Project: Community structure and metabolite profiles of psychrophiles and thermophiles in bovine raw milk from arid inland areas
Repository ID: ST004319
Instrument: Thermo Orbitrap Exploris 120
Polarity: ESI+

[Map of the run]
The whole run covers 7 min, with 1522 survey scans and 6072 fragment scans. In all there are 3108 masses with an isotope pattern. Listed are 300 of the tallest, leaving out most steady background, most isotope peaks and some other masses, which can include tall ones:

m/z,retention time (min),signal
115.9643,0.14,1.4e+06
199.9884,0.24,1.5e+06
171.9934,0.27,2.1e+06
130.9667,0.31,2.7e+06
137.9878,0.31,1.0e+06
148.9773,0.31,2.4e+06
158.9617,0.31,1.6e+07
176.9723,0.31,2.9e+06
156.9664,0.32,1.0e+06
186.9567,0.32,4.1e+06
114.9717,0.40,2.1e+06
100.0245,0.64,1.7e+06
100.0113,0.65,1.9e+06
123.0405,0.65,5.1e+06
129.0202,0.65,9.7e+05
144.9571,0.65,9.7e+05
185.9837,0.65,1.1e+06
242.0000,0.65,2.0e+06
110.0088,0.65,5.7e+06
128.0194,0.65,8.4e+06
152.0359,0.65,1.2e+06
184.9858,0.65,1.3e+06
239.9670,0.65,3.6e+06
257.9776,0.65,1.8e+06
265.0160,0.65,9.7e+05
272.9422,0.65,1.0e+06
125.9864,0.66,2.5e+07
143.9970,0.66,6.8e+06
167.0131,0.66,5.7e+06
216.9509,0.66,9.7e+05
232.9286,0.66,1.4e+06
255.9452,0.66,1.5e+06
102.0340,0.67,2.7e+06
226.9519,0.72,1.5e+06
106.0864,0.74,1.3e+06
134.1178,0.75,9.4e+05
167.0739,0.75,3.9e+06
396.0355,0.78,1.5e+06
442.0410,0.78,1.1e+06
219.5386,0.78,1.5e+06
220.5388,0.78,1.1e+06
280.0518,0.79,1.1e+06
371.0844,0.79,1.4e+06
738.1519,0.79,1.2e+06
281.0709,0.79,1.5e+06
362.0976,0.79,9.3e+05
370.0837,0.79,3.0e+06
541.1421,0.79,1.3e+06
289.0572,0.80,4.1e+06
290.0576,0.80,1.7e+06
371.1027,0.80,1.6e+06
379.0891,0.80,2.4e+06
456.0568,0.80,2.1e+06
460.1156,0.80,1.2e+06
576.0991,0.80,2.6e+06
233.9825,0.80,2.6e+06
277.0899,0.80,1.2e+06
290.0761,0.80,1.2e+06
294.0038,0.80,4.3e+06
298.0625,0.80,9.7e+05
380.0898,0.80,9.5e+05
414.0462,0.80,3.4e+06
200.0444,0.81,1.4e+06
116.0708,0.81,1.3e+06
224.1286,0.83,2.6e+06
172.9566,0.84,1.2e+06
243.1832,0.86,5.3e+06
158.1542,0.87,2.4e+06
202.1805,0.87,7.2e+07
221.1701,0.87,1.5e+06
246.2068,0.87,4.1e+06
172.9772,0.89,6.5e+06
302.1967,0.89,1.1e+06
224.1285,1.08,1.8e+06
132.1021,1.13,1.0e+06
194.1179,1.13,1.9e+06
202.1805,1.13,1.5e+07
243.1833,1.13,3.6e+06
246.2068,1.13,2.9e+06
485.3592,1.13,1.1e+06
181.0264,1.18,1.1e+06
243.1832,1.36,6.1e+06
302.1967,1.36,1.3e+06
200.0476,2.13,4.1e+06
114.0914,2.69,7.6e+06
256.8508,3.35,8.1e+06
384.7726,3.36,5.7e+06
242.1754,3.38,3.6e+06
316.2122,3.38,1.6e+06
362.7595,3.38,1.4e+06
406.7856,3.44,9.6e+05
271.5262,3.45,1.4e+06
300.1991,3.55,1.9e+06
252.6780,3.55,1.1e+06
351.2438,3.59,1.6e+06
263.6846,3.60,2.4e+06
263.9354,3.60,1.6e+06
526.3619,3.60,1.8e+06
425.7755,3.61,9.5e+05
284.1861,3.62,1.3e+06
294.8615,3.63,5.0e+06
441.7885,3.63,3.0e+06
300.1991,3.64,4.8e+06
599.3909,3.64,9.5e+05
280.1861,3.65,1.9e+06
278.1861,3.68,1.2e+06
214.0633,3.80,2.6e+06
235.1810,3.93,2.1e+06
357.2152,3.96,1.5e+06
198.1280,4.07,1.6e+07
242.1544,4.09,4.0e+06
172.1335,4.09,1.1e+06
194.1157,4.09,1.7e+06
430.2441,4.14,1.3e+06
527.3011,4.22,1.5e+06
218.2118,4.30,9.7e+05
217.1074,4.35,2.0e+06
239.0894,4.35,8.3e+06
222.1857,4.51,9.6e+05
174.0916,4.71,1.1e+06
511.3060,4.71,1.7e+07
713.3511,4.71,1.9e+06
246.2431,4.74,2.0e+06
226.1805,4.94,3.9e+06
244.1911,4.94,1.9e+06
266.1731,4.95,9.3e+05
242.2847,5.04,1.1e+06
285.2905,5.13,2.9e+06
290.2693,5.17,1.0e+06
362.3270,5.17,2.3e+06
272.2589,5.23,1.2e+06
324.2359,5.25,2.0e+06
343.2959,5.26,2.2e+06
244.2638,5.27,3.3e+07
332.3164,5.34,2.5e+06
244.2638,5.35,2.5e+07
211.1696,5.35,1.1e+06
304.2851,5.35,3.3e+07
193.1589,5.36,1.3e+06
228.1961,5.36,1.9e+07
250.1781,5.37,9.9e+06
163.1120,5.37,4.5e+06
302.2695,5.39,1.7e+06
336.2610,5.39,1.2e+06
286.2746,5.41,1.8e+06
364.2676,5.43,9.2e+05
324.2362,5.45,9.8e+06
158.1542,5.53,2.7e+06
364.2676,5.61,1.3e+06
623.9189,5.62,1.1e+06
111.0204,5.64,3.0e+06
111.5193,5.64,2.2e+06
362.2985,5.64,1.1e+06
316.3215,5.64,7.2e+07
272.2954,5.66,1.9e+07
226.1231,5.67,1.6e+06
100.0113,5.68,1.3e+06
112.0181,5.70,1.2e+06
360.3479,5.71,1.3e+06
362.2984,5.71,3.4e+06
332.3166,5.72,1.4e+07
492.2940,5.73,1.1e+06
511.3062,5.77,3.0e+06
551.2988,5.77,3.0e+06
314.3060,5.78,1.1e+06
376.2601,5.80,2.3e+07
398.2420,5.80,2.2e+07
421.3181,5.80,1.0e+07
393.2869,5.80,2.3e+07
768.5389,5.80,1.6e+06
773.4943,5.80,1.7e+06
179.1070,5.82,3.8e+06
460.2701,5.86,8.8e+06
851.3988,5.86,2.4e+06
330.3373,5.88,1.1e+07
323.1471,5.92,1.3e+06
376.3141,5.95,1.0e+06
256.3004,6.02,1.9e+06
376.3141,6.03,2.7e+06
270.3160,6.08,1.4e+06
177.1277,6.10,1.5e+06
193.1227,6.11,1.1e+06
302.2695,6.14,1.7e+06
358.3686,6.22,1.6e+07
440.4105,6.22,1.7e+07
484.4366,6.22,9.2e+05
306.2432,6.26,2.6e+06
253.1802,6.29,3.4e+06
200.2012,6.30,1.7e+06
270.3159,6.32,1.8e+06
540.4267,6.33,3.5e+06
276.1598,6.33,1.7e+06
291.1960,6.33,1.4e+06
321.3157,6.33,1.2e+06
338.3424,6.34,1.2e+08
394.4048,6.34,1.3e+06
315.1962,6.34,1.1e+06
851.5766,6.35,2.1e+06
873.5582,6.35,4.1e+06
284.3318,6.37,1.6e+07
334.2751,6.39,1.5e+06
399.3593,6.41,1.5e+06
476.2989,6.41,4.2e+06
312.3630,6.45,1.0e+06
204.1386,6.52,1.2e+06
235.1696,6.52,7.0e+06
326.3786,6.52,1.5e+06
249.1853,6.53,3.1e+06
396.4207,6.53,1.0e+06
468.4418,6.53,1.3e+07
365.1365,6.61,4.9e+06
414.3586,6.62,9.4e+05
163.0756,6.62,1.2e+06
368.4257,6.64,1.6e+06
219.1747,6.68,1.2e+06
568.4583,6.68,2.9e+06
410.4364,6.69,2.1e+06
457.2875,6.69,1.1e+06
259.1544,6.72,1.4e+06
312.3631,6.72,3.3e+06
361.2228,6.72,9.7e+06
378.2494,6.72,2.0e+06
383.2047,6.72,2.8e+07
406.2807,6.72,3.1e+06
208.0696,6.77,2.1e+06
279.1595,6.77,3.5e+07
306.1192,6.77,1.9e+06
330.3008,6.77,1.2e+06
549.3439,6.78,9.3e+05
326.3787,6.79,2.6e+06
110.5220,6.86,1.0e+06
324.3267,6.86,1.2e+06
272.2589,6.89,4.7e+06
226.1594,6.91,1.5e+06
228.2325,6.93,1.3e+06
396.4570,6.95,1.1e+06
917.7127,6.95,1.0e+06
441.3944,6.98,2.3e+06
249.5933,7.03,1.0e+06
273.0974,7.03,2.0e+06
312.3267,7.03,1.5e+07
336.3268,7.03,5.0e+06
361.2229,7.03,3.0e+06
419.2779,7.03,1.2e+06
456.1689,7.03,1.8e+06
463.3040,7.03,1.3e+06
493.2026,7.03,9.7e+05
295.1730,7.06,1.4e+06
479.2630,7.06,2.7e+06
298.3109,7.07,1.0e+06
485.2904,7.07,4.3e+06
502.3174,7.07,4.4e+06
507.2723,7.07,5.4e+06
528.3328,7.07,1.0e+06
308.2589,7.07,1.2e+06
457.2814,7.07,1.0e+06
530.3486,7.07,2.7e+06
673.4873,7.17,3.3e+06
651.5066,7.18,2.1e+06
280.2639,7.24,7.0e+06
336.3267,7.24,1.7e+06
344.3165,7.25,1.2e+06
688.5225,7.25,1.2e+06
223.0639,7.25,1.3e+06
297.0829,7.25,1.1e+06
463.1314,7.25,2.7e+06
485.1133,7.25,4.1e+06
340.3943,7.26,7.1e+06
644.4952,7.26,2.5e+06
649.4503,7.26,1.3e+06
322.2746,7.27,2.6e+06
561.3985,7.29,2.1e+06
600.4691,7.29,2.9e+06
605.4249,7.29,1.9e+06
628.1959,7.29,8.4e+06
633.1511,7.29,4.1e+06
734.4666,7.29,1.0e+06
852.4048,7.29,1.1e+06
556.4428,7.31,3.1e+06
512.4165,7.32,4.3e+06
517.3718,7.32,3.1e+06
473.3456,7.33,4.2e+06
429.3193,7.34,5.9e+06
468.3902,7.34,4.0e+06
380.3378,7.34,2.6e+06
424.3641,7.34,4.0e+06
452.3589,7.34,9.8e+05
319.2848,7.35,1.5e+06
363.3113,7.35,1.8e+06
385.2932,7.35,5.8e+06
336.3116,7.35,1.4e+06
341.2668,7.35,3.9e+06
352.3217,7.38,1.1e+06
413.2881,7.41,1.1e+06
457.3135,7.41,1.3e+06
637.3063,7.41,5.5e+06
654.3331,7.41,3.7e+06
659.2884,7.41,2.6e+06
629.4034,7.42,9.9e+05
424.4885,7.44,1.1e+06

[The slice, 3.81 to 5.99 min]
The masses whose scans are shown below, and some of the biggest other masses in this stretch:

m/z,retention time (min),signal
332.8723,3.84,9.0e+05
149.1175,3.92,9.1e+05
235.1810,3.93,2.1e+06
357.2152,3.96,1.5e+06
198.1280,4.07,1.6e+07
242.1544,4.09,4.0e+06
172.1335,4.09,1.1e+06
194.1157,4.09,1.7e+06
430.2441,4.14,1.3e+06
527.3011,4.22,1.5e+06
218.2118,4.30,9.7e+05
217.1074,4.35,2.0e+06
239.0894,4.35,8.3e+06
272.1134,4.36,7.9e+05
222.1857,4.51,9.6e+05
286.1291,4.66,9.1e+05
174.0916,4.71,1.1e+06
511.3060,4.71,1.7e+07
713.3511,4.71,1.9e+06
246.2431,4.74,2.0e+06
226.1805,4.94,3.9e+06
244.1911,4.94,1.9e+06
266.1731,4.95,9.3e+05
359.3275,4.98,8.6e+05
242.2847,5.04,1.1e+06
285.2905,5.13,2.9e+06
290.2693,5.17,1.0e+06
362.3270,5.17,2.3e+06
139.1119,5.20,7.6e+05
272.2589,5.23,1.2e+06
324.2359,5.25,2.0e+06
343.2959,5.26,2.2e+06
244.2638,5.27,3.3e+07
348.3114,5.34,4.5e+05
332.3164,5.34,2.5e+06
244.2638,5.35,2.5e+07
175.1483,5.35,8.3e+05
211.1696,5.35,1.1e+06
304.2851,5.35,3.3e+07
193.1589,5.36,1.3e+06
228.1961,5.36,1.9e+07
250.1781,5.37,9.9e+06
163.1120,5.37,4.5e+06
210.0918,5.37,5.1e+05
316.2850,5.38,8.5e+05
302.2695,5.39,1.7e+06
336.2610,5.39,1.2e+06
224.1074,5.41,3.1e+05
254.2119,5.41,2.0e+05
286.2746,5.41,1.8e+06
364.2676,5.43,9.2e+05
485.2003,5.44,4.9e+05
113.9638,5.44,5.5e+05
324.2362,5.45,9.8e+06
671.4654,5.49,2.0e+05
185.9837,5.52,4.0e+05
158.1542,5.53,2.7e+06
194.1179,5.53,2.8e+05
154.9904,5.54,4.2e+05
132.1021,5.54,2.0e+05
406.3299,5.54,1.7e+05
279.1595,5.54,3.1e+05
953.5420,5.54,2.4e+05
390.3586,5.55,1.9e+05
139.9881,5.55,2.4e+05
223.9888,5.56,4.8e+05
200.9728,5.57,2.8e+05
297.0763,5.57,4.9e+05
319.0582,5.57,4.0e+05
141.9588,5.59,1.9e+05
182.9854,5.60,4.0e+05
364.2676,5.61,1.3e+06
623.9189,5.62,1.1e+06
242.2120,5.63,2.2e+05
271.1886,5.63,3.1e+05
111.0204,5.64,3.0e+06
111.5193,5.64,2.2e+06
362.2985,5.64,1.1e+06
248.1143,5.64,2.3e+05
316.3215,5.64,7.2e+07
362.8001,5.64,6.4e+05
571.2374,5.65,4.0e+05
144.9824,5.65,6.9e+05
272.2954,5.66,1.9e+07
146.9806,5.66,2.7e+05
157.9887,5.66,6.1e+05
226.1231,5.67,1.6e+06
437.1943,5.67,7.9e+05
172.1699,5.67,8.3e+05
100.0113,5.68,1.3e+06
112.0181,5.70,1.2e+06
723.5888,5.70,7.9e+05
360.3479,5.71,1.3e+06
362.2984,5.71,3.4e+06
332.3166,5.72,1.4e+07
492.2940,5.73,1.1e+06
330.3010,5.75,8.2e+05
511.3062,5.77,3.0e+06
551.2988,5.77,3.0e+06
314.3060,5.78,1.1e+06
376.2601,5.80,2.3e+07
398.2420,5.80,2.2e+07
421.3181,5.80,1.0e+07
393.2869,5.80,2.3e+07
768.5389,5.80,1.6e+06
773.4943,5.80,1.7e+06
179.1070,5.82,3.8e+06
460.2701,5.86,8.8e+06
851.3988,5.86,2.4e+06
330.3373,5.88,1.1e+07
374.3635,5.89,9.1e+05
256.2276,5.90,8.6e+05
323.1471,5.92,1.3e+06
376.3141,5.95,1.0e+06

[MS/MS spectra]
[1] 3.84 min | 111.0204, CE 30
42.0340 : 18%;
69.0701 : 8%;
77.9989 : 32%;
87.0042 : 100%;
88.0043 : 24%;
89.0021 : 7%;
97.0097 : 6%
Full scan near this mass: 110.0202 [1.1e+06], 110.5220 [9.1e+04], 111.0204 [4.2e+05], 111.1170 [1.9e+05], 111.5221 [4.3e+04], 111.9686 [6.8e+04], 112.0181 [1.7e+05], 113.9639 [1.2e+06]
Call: Formula: undetermined. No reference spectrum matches.

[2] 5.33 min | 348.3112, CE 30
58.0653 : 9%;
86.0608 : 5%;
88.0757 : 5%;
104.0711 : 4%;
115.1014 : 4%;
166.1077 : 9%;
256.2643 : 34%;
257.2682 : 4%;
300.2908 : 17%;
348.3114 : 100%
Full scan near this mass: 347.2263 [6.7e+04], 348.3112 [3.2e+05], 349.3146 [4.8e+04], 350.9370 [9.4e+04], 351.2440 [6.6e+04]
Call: Composition C19H42NO4+; not identified further.
Peak formulas, by exact mass:
58.0653 C3H8N+
86.0608 C4H8NO+
88.0757 C4H10NO+
104.0711 C4H10NO2+
166.1077 C6H16NO4+
256.2643 C16H34NO+ (loss of C3H8O3)
300.2908 C18H38NO2+ (loss of CH4O2)
348.3114 precursor

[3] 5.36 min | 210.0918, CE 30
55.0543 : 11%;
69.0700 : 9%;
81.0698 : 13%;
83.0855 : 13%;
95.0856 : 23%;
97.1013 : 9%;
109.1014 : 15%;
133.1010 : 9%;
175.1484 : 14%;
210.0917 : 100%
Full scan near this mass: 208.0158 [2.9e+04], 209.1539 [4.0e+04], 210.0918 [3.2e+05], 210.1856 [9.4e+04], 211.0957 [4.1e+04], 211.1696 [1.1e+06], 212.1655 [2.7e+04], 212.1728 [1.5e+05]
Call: Fragments with one fitting formula: 133.1010 C10H13+, 69.0700 C5H9+, 55.0543 C4H7+. Formula: undetermined. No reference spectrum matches.

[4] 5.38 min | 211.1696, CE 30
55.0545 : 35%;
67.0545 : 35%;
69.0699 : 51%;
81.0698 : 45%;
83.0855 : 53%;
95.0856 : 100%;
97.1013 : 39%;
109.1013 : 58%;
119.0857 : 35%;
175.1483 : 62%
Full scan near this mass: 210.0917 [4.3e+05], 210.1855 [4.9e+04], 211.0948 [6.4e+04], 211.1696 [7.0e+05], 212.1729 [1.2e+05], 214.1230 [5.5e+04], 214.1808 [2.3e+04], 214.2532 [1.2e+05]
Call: Composition C13H23O2+; not identified further.
Peak formulas, by exact mass:
55.0545 C4H7+
67.0545 C5H7+
69.0699 C5H9+
81.0698 C6H9+
83.0855 C6H11+
95.0856 C7H11+
97.1013 C7H13+
109.1013 C8H13+
175.1483 C13H19+ (loss of 2 H2O)

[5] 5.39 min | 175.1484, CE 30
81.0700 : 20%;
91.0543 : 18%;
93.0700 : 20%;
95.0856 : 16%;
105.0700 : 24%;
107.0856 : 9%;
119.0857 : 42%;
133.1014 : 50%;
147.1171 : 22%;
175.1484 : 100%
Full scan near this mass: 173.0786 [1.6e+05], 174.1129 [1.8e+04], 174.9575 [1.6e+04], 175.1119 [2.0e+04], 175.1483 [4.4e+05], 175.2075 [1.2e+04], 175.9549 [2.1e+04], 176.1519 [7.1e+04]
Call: Appears at about the same time as scan 4, and the two masses fit one molecule, C13H22O2, as [M+H]+ there and [M+H-2H2O]+ here. So this ion is probably C13H19+.
Peak formulas, by exact mass:
81.0700 C6H9+ (loss of C7H10)
91.0543 C7H7+ (loss of C6H12)
93.0700 C7H9+ (loss of C6H10)
95.0856 C7H11+ (loss of C6H8)
105.0700 C8H9+ (loss of C5H10)
107.0856 C8H11+ (loss of C5H8)
119.0857 C9H11+ (loss of C4H8)
133.1014 C10H13+ (loss of C3H6)
147.1171 C11H15+ (loss of C2H4)
175.1484 precursor

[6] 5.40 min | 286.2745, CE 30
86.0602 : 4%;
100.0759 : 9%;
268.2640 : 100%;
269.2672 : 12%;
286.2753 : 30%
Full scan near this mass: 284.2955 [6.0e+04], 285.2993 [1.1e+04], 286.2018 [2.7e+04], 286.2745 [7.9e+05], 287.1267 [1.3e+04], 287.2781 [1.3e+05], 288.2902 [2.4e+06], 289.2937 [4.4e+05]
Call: Likely formula C17H35NO2 ([M+H]+, ion C17H36NO2+).
Peak formulas, by exact mass:
86.0602 C4H8NO+
100.0759 C5H10NO+
268.2640 C17H34NO+ (loss of H2O)
286.2753 precursor

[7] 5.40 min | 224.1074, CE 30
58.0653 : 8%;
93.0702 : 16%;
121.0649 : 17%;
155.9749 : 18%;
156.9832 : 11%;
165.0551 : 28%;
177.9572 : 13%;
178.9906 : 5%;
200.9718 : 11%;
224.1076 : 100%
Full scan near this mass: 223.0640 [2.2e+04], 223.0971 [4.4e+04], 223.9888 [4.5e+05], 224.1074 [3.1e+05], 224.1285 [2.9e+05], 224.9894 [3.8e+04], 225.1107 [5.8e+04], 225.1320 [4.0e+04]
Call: Fragments with one fitting formula: 58.0653 C3H8N+. Formula: undetermined. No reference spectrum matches. The spectrum may be mixed.

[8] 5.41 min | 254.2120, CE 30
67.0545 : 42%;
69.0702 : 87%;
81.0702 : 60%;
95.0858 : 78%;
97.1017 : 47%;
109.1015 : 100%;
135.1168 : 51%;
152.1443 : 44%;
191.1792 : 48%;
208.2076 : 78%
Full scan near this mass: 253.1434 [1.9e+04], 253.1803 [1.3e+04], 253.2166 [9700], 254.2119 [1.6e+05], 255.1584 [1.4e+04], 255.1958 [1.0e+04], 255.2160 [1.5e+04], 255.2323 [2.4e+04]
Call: Composition C15H28NO2+; not identified further.
Peak formulas, by exact mass:
67.0545 C5H7+
69.0702 C5H9+
81.0702 C6H9+
95.0858 C7H11+
97.1017 C7H13+
109.1015 C8H13+
135.1168 C10H15+
152.1443 C10H18N+
191.1792 C14H23+ (loss of CH5NO2)

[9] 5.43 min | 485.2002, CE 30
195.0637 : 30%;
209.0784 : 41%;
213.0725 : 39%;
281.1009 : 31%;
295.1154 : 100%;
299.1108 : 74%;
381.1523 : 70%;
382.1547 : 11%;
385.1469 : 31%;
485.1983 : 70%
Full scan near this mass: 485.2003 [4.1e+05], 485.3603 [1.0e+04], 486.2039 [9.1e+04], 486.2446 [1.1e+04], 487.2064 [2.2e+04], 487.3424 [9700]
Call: Likely formula C21H34O11 ([M+Na]+, ion C21H34NaO11+). Class: Carboxylic acids and derivatives.
Peak formulas, by exact mass:
195.0637 C8H12NaO4+
209.0784 C9H14NaO4+
281.1009 C12H18NaO6+
295.1154 C13H20NaO6+
299.1108 C12H20NaO7+
381.1523 C17H26NaO8+
385.1469 C16H26NaO9+
485.1983 precursor
Candidates for C21H34O11 [M+Na]+, with the chance of each:
COC(=O)CC(C)OC(=O)CC(C)OC(=O)CC(C)OC(=O)CC(C)OC(=O)CC(C)O (in silico), p=0.23
something else, p=0.77

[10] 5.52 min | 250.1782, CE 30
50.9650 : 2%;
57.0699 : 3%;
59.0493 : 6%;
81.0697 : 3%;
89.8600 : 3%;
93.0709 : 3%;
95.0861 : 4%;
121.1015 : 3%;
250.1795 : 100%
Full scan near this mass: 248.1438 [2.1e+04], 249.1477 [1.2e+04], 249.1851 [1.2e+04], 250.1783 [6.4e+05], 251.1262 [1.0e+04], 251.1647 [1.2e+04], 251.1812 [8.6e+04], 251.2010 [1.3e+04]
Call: Likely formula C13H25NO2 ([M+Na]+, ion C13H25NNaO2+). Another ion of the same compound would help confirm this.
Peak formulas, by exact mass:
57.0699 C4H9+
59.0493 C3H7O+
81.0697 C6H9+
93.0709 C7H9+
95.0861 C7H11+
121.1015 C9H13+
250.1795 precursor

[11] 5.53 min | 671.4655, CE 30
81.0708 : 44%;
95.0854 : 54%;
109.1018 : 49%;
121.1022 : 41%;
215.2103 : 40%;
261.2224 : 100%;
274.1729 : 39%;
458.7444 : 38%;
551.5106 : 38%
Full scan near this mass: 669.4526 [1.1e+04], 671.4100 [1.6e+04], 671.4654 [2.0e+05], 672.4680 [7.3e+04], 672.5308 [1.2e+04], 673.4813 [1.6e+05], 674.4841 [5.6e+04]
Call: Ion formula probably C37H68O8P+.
Peak formulas, by exact mass:
81.0708 C6H9+
95.0854 C7H11+
109.1018 C8H13+
121.1022 C9H13+
261.2224 C18H29O+
274.1729 C21H22+•
Candidates for C37H67O8P [M+H]+, with the chance of each:
CCCCC=CCC=CCCCCCCCC(=O)OC(COC(=O)CCCCCCCC=CCCCCCC)COP(=O)(O)OC, p=0.12
something else, p=0.88

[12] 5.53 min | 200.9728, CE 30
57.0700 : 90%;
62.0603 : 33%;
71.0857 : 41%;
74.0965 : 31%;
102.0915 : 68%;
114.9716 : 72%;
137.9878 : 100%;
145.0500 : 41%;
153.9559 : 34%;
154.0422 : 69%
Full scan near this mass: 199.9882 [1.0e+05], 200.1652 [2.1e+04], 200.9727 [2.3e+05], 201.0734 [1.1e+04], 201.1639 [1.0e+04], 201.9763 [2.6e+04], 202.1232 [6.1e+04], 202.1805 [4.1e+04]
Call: Neutral losses: C3H2O3 to 114.9716. Formula: undetermined. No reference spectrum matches.

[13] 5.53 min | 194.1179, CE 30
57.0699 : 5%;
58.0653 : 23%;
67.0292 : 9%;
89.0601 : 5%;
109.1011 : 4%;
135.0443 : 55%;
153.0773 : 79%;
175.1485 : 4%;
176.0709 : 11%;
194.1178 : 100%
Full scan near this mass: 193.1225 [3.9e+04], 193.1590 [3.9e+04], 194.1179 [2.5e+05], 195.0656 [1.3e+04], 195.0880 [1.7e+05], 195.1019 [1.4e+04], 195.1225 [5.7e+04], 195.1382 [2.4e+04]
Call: Likely formula C11H16NO2 ([M]+, ion C11H16NO2+).

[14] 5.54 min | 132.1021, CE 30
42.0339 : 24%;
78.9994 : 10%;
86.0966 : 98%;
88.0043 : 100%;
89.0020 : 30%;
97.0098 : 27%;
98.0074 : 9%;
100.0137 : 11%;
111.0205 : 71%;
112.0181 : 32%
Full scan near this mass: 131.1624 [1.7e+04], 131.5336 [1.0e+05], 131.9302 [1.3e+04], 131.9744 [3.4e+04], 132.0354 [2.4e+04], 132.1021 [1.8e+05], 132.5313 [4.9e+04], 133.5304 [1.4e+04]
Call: Composition C6H14NO2+; not identified further. Some main peaks are unassigned, so the spectrum may be mixed. The spectrum may be mixed.

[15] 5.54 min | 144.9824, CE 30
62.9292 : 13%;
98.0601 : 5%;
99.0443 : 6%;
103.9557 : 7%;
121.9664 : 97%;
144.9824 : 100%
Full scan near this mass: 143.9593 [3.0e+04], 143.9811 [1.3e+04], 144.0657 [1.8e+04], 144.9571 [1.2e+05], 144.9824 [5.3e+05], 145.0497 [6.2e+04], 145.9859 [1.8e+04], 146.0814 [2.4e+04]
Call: Reads as inorganic or metal-containing ion.

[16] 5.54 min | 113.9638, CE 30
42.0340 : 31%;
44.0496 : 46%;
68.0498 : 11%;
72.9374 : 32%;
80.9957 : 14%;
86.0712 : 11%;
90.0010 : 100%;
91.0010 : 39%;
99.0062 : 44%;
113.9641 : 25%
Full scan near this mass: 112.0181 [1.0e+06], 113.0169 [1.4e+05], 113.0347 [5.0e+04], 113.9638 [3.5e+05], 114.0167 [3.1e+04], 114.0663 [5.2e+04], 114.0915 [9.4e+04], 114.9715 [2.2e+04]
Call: Formula: undetermined. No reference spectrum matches.

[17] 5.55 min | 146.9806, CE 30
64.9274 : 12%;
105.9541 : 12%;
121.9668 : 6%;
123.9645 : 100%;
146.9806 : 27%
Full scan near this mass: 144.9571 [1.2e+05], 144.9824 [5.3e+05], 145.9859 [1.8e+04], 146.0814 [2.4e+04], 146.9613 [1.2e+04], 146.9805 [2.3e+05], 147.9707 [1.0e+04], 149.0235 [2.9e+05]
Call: Probably not a sample metabolite as such: magnesium adduct ion, MgC2H4N2O2Cl+.

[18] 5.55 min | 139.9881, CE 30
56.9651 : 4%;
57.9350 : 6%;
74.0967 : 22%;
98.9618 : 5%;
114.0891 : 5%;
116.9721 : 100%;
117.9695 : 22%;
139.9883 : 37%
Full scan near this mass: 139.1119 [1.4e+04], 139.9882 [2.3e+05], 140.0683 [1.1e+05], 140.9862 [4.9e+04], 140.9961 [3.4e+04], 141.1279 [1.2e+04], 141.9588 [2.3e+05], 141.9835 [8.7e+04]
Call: Reads as inorganic or metal-containing ion.

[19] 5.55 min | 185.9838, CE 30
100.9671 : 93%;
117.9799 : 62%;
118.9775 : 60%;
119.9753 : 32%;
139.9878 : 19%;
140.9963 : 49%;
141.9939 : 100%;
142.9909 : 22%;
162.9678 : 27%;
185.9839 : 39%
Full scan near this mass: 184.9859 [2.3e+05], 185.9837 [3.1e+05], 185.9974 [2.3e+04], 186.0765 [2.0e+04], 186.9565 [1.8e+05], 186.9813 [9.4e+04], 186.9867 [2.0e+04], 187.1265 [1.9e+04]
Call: Reads as inorganic or metal-containing ion.

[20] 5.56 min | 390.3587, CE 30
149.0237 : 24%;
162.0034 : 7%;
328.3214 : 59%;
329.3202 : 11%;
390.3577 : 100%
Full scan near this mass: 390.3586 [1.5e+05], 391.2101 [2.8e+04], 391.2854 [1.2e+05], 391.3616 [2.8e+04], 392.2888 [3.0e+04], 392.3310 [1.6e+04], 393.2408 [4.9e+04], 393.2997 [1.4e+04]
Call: Composition C22H48NO4+; not identified further.
Peak formulas, by exact mass:
328.3214 C20H42NO2+ (loss of C2H6O2)
390.3577 precursor

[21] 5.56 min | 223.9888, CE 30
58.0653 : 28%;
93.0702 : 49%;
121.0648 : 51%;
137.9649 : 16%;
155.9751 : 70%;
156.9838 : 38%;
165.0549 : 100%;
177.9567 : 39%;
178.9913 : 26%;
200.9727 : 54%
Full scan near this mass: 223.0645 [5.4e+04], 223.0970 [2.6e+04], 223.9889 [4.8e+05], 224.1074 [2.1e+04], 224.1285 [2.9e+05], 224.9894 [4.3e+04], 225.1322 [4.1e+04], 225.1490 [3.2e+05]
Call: Formula: undetermined. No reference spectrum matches.

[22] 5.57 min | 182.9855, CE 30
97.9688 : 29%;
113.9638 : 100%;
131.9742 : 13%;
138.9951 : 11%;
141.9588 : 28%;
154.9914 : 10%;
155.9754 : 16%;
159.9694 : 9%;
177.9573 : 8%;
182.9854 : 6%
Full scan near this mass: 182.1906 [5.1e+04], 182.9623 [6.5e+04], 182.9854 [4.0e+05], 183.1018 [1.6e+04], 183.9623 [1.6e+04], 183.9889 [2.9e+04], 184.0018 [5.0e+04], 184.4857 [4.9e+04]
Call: Reads as inorganic or metal-containing ion.

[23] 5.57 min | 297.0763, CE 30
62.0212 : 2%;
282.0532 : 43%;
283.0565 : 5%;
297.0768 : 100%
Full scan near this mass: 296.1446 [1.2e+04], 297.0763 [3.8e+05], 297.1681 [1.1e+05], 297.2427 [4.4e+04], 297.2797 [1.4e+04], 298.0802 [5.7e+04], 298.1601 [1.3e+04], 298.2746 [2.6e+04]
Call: Composition C17H13O5+; not identified further.
Peak formulas, by exact mass:
282.0532 C16H10O5+•
297.0768 precursor

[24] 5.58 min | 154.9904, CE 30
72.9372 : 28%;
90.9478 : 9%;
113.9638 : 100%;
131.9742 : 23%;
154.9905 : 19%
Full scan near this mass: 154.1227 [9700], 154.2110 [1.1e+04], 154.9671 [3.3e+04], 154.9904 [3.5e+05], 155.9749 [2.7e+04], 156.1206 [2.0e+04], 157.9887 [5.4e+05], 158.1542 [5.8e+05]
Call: Reads as inorganic or metal-containing ion.

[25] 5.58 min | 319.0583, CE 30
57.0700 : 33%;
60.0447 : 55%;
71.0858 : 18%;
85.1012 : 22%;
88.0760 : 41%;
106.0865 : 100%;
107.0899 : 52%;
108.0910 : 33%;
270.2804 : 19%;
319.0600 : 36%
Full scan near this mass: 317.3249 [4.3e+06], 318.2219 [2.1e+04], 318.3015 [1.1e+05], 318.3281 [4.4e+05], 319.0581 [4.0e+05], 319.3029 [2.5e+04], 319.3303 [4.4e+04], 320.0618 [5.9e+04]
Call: Ion formula probably C17H12NaO5+. Another ion of the same compound would help confirm this. The spectrum may be mixed.

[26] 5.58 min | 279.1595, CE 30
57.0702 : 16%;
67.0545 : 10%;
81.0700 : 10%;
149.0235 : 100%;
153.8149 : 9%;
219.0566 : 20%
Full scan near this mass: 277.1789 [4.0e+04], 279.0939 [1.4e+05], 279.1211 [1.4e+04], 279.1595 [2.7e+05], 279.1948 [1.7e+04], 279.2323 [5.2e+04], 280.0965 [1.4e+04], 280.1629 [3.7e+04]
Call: [M+H]+ of C16H22O4; probably Dibutyl phthalate, CCCCOC(=O)c1ccccc1C(=O)OCCCC or a near isomer. Class: Benzene and substituted derivatives.
Peak formulas, by exact mass:
57.0702 C4H9+
67.0545 C5H7+
81.0700 C6H9+
149.0235 C8H5O3+

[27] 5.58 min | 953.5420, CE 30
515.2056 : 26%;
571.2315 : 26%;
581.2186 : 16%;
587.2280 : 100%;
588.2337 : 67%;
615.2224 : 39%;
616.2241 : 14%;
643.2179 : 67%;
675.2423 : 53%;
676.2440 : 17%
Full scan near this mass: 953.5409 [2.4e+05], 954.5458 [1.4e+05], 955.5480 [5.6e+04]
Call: Ion formula probably C56H74N4NaO8+. Another ion of the same compound would help confirm this.
Peak formulas, by exact mass:
581.2186 C35H33O8+
587.2280 C33H32N4NaO5+
615.2224 C34H32N4NaO6+
643.2179 C35H32N4NaO7+
675.2423 C36H36N4NaO8+

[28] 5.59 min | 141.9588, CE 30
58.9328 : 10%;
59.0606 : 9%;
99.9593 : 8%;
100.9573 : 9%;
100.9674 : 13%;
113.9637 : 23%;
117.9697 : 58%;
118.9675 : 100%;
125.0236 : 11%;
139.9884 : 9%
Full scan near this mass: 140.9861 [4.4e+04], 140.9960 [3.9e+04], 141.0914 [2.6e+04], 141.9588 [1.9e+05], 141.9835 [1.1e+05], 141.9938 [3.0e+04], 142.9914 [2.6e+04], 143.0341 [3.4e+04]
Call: Reads as inorganic or metal-containing ion.

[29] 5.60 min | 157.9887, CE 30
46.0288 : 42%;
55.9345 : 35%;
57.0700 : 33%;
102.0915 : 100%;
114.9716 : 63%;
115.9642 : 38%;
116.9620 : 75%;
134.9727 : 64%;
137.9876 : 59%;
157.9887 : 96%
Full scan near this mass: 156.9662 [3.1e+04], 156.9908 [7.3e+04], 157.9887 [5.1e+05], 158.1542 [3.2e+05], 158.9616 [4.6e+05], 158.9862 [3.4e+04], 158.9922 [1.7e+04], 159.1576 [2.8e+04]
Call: Reads as inorganic or metal-containing ion.

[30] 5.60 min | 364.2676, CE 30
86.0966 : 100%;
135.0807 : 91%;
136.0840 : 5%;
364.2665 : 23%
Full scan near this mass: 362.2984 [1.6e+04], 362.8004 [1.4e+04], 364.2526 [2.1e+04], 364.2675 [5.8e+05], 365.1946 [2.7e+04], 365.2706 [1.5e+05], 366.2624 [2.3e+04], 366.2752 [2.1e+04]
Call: Ranked ion formulas (unconfirmed): C22H38NOS+ 0.53. Top candidate: [M+H]+ of C22H37NOS. Assuming C22H38NOS+: assigned product ions: 135.0807 C9H11O+, 86.0966 C5H12N+. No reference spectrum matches.

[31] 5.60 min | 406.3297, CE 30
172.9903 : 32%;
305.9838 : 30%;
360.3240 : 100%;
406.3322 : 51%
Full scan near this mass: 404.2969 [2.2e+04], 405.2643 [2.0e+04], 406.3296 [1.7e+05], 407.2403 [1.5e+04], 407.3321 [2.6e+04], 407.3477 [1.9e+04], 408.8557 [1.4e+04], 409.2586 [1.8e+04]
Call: Ion formula probably C23H45NNaO3+.
Peak formulas, by exact mass:
360.3240 C22H43NNaO+ (loss of CH2O2)
406.3322 precursor
Candidates for C23H45NO3 [M+Na]+, with the chance of each:
Serinolamide A, CCCCCCCCCCCCCC=CCCC(=O)N(C)C(CO)COC, p=0.14
something else, p=0.86

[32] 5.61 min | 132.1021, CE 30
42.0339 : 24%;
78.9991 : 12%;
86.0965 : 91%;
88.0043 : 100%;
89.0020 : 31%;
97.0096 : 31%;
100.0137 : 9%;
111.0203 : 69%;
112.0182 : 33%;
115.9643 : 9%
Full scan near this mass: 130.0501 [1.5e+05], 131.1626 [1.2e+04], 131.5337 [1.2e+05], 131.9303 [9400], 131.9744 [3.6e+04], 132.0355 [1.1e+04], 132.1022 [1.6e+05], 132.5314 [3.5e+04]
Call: Composition C6H14NO2+; not identified further. Some main peaks are unassigned, so the spectrum may be mixed. The spectrum may be mixed.

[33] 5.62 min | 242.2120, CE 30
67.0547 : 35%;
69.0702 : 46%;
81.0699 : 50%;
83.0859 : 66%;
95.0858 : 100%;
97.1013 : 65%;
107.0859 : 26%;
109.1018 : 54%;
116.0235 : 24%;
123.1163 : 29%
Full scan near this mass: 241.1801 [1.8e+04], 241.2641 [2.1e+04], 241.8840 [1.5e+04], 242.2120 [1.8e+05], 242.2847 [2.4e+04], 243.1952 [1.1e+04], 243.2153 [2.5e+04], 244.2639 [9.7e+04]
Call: Composition C14H28NO2+; not identified further.
Peak formulas, by exact mass:
67.0547 C5H7+
69.0702 C5H9+
81.0699 C6H9+
83.0859 C6H11+
95.0858 C7H11+
97.1013 C7H13+
107.0859 C8H11+
109.1018 C8H13+
123.1163 C9H15+

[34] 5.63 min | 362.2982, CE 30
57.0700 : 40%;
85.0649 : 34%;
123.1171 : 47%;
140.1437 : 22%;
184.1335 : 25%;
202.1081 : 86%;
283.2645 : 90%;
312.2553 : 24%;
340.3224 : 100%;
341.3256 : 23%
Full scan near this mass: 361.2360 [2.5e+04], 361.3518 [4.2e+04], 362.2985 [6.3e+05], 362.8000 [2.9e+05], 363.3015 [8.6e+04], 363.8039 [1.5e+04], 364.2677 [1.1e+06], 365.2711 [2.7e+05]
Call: Reads as multiply charged ion. Another ion of the same compound would help confirm this.

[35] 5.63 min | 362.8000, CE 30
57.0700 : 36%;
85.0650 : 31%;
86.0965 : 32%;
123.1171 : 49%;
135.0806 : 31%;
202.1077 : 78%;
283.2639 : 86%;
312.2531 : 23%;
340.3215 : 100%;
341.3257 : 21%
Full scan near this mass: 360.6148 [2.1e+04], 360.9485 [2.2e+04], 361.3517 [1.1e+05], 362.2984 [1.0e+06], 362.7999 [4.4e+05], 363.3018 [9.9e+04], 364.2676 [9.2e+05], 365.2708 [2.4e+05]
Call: Fragments with one fitting formula: 135.0806 C9H11O+, 123.1171 C9H15+, 86.0965 C5H12N+, 85.0650 C5H9O+, 57.0700 C4H9+. Possible markers: 86.0965 (leucine or isoleucine immonium). Formula: undetermined. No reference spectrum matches. The spectrum may be mixed.

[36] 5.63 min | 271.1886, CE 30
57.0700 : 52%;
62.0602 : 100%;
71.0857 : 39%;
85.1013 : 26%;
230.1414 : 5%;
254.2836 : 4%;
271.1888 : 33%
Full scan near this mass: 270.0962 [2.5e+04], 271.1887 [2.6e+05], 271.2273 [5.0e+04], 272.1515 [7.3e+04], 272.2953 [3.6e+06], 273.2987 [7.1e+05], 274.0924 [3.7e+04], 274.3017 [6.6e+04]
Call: Fragments with one fitting formula: 85.1013 C6H13+, 71.0857 C5H11+, 62.0602 C2H8NO+, 57.0700 C4H9+. Formula: undetermined. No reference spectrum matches.

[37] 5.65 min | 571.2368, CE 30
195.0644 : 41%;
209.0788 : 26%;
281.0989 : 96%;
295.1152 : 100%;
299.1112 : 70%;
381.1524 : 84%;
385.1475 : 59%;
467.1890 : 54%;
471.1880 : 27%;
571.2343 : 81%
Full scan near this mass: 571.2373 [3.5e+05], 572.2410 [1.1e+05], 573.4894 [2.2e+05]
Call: Likely formula C25H40O13 ([M+Na]+, ion C25H40NaO13+). Class: Carboxylic acids and derivatives.
Peak formulas, by exact mass:
209.0788 C9H14NaO4+
295.1152 C13H20NaO6+
299.1112 C12H20NaO7+
381.1524 C17H26NaO8+
385.1475 C16H26NaO9+
467.1890 C21H32NaO10+
471.1880 C22H31O11+
571.2343 precursor
Candidates for C25H40O13 [M+Na]+, with the chance of each:
COC(=O)CC(C)OC(=O)CC(C)OC(=O)CC(C)OC(=O)CC(C)OC(=O)CC(C)OC(=O)CC(C)O (in silico), p=0.18
CCC(O)C(=O)OC(CC)C(=O)OC(CC)C(=O)OC(CC)C(=O)OC(CC)C(=O)OC(CC)C(=O)OC, p=0.04
something else, p=0.78

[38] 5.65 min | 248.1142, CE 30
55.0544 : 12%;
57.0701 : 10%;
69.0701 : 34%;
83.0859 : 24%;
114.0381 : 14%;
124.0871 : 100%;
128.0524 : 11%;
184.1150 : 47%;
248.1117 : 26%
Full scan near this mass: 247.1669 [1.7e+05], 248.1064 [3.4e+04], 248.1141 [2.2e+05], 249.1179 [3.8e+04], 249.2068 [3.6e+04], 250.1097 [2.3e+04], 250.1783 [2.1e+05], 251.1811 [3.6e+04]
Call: Fragments with one fitting formula: 124.0871 C6H10N3+, 83.0859 C6H11+, 69.0701 C5H9+, 57.0701 C4H9+, 55.0544 C4H7+. Formula: undetermined. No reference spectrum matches.

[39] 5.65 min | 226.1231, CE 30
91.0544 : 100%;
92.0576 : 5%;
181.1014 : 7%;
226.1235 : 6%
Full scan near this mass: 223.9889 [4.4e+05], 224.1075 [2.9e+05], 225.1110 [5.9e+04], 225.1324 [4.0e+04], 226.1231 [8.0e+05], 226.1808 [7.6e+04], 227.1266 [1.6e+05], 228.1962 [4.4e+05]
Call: Composition C15H16NO+; not identified further.
Peak formulas, by exact mass:
91.0544 C7H7+
181.1014 C14H13+ (loss of CH3NO)
226.1235 precursor

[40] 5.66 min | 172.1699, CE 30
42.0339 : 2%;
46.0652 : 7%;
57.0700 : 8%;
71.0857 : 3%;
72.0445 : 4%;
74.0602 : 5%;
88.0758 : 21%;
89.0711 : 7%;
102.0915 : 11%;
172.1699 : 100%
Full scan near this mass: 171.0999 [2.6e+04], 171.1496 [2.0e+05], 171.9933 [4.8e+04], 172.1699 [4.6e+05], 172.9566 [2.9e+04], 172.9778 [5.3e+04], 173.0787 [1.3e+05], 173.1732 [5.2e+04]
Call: Likely formula C10H21NO ([M+H]+, ion C10H22NO+).
Peak formulas, by exact mass:
42.0339 C2H4N+
46.0652 C2H8N+
57.0700 C4H9+
71.0857 C5H11+
72.0445 C3H6NO+
74.0602 C3H8NO+ (loss of C7H14)
88.0758 C4H10NO+ (loss of C6H12)
102.0915 C5H12NO+ (loss of C5H10)
172.1699 precursor
Candidates for C10H21NO [M+H]+, with the chance of each:
Decanamide, CCCCCCCCCC(N)=O, p=0.35
something else, p=0.65

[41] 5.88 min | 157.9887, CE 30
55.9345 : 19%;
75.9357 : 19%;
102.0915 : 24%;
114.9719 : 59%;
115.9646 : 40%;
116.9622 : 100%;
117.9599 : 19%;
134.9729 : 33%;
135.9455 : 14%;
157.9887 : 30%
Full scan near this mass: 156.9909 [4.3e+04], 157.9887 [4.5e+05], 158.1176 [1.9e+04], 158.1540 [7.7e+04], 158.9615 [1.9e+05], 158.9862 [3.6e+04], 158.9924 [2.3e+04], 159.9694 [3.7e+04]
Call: Reads as inorganic or metal-containing ion.

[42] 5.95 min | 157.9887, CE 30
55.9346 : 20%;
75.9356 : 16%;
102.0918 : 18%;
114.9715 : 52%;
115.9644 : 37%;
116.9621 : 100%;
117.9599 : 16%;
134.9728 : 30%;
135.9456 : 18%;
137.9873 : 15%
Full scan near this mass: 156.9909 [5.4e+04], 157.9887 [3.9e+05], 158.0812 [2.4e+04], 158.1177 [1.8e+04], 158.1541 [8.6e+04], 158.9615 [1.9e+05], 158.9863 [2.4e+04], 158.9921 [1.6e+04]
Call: Reads as inorganic or metal-containing ion.

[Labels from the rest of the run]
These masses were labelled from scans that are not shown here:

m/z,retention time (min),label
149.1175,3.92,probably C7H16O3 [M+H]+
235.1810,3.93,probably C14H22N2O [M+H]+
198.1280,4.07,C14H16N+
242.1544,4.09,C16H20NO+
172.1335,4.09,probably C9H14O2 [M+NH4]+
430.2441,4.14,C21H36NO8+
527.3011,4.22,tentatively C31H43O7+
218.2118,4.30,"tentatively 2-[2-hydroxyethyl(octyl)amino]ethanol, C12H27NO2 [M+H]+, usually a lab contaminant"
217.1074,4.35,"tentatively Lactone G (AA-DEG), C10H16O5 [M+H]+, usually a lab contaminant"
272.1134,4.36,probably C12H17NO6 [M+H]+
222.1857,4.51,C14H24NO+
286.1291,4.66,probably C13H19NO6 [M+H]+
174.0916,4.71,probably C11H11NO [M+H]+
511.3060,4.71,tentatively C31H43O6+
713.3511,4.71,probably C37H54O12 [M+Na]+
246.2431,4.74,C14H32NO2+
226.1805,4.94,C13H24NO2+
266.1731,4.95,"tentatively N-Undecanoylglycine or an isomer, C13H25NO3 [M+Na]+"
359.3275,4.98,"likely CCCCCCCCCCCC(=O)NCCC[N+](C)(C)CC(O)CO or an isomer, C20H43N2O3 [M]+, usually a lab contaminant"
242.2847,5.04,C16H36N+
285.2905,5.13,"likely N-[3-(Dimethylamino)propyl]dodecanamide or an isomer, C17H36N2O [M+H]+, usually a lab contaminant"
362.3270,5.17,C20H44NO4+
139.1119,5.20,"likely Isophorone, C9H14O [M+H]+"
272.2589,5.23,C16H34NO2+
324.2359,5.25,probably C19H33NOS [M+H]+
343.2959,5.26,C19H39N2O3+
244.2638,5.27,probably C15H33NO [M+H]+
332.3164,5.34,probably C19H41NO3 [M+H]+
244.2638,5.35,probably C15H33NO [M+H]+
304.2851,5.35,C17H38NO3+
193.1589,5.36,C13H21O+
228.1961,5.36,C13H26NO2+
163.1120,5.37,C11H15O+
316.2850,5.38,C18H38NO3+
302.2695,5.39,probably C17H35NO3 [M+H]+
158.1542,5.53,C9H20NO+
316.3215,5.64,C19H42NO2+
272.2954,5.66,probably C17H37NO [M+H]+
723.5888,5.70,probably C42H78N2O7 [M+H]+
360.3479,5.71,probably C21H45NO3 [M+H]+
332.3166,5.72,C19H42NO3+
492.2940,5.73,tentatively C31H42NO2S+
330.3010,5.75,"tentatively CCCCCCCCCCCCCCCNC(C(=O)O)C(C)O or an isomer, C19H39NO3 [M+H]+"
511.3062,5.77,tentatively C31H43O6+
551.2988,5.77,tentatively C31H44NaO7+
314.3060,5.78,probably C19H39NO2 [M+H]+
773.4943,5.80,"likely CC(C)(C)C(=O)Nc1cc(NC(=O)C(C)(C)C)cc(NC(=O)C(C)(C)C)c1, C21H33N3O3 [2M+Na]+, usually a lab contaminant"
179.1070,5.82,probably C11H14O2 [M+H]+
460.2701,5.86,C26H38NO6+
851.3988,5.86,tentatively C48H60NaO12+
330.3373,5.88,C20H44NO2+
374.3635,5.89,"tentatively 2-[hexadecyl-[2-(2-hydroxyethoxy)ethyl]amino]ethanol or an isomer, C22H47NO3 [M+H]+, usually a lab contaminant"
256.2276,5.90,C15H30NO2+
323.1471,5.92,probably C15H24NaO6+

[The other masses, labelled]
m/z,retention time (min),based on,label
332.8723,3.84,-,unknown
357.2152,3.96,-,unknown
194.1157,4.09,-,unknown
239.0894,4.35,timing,"probably [M+Na]+ of the molecule that gives 217.1074 (tentatively Lactone G (AA-DEG)), usually a lab contaminant"
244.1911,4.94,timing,probably [M+H]+ of the molecule that gives 266.1731 (tentatively N-Undecanoylglycine or an isomer)
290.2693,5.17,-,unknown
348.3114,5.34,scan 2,C19H42NO4+
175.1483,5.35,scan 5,C13H19+
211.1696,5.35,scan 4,C13H23O2+
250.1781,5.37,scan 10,probably C13H25NO2 [M+Na]+
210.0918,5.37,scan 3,unknown
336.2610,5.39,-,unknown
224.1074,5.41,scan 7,unknown
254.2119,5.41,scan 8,C15H28NO2+
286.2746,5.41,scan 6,probably C17H35NO2 [M+H]+
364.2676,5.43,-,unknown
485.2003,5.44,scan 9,probably C21H34O11 [M+Na]+
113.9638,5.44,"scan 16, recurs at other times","unknown (perhaps background, or a peak's tail)"
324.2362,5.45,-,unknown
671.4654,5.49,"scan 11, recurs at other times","tentatively C37H68O8P+ (perhaps background, or a peak's tail)"
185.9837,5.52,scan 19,probably an inorganic or metal-containing ion
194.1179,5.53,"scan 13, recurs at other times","probably C11H16NO2 [M]+ (perhaps background, or a peak's tail)"
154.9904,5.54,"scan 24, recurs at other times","probably an inorganic or metal-containing ion (perhaps background, or a peak's tail)"
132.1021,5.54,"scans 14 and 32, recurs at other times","probably C6H14NO2+ (the spectrum may be mixed) (perhaps background, or a peak's tail)"
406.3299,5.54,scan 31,tentatively C23H45NNaO3+
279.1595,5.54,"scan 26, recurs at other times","likely Dibutyl phthalate or an isomer, C16H22O4 [M+H]+, usually a lab contaminant (perhaps background, or a peak's tail)"
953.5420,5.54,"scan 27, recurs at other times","tentatively C56H74N4NaO8+ (perhaps background, or a peak's tail)"
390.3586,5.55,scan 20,C22H48NO4+
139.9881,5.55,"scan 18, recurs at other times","probably an inorganic or metal-containing ion (perhaps background, or a peak's tail)"
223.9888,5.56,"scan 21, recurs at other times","unknown (perhaps background, or a peak's tail)"
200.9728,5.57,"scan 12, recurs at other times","unknown (perhaps background, or a peak's tail)"
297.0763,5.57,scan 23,C17H13O5+
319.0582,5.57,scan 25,tentatively C17H12NaO5+ (the spectrum may be mixed)
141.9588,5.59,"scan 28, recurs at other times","probably an inorganic or metal-containing ion (perhaps background, or a peak's tail)"
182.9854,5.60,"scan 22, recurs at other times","probably an inorganic or metal-containing ion (perhaps background, or a peak's tail)"
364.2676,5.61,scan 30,unknown
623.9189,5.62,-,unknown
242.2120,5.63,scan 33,C14H28NO2+
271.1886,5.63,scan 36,unknown
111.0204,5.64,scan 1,unknown
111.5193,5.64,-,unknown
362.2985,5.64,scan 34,probably a multiply charged ion
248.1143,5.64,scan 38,unknown
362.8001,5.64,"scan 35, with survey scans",probably an isotope peak of 362.2985
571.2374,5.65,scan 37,probably C25H40O13 [M+Na]+
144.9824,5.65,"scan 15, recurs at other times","probably an inorganic or metal-containing ion (perhaps background, or a peak's tail)"
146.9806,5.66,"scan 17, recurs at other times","probably a magnesium adduct ion (perhaps background, or a peak's tail)"
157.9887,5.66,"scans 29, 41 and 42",probably an inorganic or metal-containing ion
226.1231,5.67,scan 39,C15H16NO+
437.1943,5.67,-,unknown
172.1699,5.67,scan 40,probably C10H21NO [M+H]+
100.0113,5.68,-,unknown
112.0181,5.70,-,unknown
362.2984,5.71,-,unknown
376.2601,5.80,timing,"probably [M+H]+ of the molecule that gives 773.4943 (C21H33N3O3), usually a lab contaminant"
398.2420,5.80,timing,"probably [M+Na]+ of the molecule that gives 773.4943 (C21H33N3O3), usually a lab contaminant"
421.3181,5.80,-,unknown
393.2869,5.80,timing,"probably [M+NH4]+ of the molecule that gives 773.4943 (C21H33N3O3), usually a lab contaminant"
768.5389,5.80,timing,"probably [2M+NH4]+ of the molecule that gives 773.4943 (C21H33N3O3), usually a lab contaminant"
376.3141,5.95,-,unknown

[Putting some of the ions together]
- At 4.35 min, 2 masses probably come from one molecule, tentatively Lactone G (AA-DEG) (C10H16O5), usually a lab contaminant: 217.1074 [M+H]+ and 239.0894 [M+Na]+.
- At 4.95 min, 2 masses probably come from one molecule, tentatively N-Undecanoylglycine or an isomer (C13H25NO3): 266.1731 [M+Na]+ and 244.1911 [M+H]+.
- At 5.80 min, 5 masses probably come from one molecule, likely CC(C)(C)C(=O)Nc1cc(NC(=O)C(C)(C)C)cc(NC(=O)C(C)(C)C)c1 (C21H33N3O3), usually a lab contaminant: 773.4943 [2M+Na]+, 376.2601 [M+H]+, 398.2420 [M+Na]+, 393.2869 [M+NH4]+ and 768.5389 [2M+NH4]+.